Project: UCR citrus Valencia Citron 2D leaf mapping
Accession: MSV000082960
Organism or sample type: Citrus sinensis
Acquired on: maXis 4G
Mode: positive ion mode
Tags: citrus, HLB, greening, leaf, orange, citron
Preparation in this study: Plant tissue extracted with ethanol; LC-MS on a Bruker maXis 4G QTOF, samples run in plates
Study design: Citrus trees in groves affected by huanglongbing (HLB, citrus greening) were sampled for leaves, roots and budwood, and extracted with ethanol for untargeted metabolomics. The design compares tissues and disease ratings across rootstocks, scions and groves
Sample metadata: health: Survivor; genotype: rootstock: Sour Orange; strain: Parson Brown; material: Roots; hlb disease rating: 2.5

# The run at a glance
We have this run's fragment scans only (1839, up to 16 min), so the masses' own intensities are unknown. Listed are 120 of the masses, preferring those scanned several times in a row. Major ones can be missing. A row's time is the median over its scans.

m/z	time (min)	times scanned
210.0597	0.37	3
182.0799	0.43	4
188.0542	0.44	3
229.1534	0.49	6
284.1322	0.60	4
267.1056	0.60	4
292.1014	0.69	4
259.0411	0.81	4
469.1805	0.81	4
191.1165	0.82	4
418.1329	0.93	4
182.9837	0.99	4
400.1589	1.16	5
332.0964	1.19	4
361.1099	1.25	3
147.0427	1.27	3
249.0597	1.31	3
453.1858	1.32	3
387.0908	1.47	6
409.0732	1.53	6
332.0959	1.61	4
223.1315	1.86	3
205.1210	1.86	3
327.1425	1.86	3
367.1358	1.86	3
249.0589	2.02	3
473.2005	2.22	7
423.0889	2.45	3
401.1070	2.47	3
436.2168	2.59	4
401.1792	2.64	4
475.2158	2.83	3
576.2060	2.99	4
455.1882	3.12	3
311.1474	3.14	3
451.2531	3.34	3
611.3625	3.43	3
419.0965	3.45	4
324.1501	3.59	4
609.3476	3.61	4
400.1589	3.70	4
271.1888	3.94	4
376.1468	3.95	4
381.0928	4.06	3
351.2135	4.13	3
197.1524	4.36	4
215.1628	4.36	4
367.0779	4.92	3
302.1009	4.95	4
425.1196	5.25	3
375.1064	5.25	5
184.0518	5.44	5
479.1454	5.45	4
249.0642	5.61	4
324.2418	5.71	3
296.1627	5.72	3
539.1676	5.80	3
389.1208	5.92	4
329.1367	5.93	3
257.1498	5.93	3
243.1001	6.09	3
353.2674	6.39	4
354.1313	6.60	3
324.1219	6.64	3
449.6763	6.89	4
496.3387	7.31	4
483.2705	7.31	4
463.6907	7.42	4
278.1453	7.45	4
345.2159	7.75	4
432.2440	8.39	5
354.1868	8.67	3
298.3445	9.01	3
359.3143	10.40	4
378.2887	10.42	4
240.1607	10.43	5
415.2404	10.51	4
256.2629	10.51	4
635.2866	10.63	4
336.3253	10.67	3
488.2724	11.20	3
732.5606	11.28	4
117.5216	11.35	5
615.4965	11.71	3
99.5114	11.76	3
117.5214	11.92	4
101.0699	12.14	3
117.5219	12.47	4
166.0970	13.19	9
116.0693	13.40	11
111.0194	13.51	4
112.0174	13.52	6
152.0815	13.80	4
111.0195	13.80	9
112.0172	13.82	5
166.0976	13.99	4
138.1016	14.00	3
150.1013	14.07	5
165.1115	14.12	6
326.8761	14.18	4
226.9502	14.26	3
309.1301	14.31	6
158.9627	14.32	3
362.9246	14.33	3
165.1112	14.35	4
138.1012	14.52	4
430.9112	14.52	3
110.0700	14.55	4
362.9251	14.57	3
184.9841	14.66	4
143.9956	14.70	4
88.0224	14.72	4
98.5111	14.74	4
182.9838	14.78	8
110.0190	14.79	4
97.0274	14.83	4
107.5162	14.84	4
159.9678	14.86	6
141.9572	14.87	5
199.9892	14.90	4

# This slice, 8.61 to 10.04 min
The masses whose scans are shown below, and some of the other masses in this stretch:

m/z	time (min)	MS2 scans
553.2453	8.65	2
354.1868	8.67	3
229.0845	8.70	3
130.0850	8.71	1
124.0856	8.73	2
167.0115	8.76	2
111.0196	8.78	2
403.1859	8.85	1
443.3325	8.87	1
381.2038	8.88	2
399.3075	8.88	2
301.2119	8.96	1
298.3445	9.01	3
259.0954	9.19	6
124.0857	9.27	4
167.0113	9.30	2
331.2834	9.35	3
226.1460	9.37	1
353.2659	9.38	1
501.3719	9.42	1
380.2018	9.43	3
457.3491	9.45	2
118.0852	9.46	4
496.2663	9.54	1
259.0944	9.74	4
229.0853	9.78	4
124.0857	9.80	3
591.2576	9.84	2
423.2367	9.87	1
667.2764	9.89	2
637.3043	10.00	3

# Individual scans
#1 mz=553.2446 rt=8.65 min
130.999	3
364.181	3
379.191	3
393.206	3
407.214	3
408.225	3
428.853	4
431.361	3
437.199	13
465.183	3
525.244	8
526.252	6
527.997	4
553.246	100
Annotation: Precursor loses CO to 525.244.

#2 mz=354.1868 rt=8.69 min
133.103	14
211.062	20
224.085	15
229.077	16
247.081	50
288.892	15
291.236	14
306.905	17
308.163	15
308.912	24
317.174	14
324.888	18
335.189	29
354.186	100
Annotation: No annotation.

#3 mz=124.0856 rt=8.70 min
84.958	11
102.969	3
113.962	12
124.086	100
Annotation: Likely formula C6H9N3 ([M+H]+, ion C6H10N3+).

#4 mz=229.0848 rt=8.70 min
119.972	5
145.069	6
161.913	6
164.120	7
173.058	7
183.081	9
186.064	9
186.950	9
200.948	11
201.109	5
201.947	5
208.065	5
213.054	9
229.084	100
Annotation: Best ion formula, uncertain: C14H13O3+.

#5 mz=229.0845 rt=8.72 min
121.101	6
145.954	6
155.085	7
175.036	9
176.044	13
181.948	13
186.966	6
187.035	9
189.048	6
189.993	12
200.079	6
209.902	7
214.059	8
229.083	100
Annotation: The ion is C14H13O3+. A better scan would help confirm this.

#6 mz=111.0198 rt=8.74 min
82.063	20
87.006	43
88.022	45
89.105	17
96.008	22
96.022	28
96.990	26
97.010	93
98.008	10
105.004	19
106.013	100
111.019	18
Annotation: Small ions: 96.008 C4H2NO2+.

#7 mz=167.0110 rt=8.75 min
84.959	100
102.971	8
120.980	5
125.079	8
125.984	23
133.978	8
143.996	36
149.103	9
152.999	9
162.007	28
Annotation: Probably not a sample metabolite as such: calcium adduct ion, CaC5H7N2O2+.

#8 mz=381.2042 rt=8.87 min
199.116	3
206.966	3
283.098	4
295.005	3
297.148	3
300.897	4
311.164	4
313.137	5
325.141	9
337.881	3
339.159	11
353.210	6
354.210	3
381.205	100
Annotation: Tentatively Clausarin, C=CC(C)(C)c1cc2c(O)c3c(c(C(C)(C)C=C)c2oc1=O)OC(C)(C)C=C3 or a related isomer (C24H28O4, [M+H]+).

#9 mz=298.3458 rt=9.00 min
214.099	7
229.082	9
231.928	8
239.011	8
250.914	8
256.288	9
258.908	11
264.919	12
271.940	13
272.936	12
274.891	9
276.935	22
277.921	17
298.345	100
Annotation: Best ion formula, uncertain: C20H44N+.

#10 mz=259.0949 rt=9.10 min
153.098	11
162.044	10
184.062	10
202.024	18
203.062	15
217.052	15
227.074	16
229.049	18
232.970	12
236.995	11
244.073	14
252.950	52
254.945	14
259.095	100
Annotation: The ion is C15H15O4+. A better scan would help confirm this.

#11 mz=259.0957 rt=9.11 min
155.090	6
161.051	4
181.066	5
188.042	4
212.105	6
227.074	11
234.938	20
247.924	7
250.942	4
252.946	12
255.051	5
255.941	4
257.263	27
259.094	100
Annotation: The ion is C15H15O4+. A better scan would help confirm this.

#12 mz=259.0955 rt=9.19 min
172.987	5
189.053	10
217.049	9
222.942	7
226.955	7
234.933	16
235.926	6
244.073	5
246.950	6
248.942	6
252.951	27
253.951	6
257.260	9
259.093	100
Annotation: Best ion formula, uncertain: C15H15O4+.

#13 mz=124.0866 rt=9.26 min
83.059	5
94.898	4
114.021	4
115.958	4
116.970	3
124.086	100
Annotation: Best ion formula, uncertain: C6H10N3+.

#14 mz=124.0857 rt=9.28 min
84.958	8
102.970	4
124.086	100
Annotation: Best ion formula, uncertain: C6H10N3+. A better scan would help confirm this.

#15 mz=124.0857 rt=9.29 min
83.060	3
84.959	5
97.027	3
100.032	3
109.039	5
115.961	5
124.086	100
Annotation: Best ion formula, uncertain: C6H10N3+. A better scan would help confirm this.

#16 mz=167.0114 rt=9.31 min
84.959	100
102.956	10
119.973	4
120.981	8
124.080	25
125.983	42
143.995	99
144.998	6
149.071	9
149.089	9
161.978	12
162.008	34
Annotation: Reads as inorganic or metal-containing ion.

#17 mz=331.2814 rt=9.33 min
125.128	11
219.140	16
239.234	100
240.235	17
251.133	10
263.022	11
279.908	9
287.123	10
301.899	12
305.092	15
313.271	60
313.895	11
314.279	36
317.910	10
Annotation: Tentatively the lipid MG 16:0 (C19H38O4, [M+H]+).
Fragment ions: 313.271 = C19H37O3+ (loss of H2O); 239.234 = C16H31O+ (loss of C3H8O3)

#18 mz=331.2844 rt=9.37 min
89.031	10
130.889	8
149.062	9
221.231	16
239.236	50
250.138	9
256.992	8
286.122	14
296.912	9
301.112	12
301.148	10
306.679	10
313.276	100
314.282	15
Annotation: Best ion formula, uncertain: C19H39O4+.

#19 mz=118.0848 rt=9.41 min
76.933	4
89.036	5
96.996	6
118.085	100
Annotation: The ion is C5H12NO2+. A better scan would help confirm this.

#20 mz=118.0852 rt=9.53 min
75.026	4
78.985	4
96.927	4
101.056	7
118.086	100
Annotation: Best ion formula, uncertain: C5H12NO2+.

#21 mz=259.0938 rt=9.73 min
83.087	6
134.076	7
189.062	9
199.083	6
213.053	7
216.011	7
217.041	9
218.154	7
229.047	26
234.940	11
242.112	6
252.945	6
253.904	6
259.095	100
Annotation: The ion is C15H15O4+. A better scan would help confirm this.

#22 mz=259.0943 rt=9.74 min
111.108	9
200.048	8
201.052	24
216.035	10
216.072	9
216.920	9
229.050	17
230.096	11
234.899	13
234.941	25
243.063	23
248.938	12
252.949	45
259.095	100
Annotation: The ion is C15H15O4+. A better scan would help confirm this.

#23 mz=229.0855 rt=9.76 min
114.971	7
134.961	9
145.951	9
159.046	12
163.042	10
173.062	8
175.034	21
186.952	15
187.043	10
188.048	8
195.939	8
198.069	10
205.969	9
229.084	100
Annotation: The ion is C14H13O3+. A better scan would help confirm this.

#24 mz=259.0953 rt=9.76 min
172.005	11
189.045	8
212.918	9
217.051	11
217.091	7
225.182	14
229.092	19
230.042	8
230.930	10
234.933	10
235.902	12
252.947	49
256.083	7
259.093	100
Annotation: The ion is C15H15O4+. A better scan would help confirm this.

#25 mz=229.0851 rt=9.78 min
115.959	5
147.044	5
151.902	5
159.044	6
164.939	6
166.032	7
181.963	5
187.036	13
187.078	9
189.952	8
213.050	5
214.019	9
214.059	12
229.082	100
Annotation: Likely formula C14H12O3 ([M+H]+, ion C14H13O3+).

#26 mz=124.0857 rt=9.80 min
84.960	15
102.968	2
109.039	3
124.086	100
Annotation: The ion is C6H10N3+. A better scan would help confirm this.

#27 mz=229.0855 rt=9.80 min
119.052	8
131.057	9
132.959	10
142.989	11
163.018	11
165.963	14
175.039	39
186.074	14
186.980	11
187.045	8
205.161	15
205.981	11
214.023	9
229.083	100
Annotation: The ion is C14H13O3+.

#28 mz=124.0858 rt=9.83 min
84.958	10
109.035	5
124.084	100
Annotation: Best ion formula, uncertain: C6H10N3+. A better scan would help confirm this.

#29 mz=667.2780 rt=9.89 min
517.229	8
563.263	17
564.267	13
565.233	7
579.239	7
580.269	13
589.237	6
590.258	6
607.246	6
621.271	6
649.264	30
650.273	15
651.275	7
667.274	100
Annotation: Precursor loses H2O to 649.264, CH2O2 to 621.271. Candidate ion formulas, none certain: C42H39N2O6+, score 0.36.

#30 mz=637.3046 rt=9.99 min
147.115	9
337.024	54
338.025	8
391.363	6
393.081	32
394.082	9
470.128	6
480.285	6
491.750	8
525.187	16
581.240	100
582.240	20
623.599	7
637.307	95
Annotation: Precursor loses C4H8 to 581.240. Small ions: 147.115 C11H15+.

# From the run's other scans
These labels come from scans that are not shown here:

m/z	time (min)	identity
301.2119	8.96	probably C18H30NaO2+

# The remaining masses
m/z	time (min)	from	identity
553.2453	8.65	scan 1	not assigned
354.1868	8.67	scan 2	not assigned
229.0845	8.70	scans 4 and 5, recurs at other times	tentatively C14H13O3+ (perhaps background, or a peak's tail)
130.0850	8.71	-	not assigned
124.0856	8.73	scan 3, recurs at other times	probably C6H9N3 [M+H]+ (perhaps background, or a peak's tail)
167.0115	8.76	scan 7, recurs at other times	probably a calcium adduct ion (perhaps background, or a peak's tail)
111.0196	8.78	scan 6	not assigned
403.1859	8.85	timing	probably [M+Na]+ of the molecule that gives 381.2038 (tentatively Clausarin or an isomer)
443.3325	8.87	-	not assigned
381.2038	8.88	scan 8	tentatively Clausarin or an isomer, C24H28O4 [M+H]+
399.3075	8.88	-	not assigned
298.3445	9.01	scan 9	tentatively C20H44N+
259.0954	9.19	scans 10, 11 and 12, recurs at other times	probably C15H15O4+ (perhaps background, or a peak's tail)
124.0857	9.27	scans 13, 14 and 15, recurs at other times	tentatively C6H10N3+ (perhaps background, or a peak's tail)
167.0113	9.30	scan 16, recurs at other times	probably an inorganic or metal-containing ion (perhaps background, or a peak's tail)
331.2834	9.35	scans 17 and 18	tentatively MG 16:0, C19H38O4 [M+H]+
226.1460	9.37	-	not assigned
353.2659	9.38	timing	probably [M+Na]+ of the molecule that gives 331.2834 (tentatively MG 16:0)
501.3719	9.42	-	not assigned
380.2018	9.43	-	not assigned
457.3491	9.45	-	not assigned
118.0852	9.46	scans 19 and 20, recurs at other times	probably C5H12NO2+ (perhaps background, or a peak's tail)
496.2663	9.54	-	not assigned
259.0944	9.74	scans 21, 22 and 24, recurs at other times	probably C15H15O4+ (perhaps background, or a peak's tail)
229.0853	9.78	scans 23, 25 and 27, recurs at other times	probably C14H12O3 [M+H]+ (perhaps background, or a peak's tail)
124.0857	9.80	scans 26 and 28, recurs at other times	probably C6H10N3+ (perhaps background, or a peak's tail)
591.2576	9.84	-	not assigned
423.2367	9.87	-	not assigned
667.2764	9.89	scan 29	not assigned
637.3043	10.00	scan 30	not assigned

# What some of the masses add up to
- At 8.88 min, 2 masses probably come from one molecule, tentatively Clausarin or an isomer (C24H28O4): 381.2038 [M+H]+ and 403.1859 [M+Na]+.
- At 9.35 min, 2 masses probably come from one molecule, tentatively MG 16:0 (C19H38O4): 331.2834 [M+H]+ and 353.2659 [M+Na]+.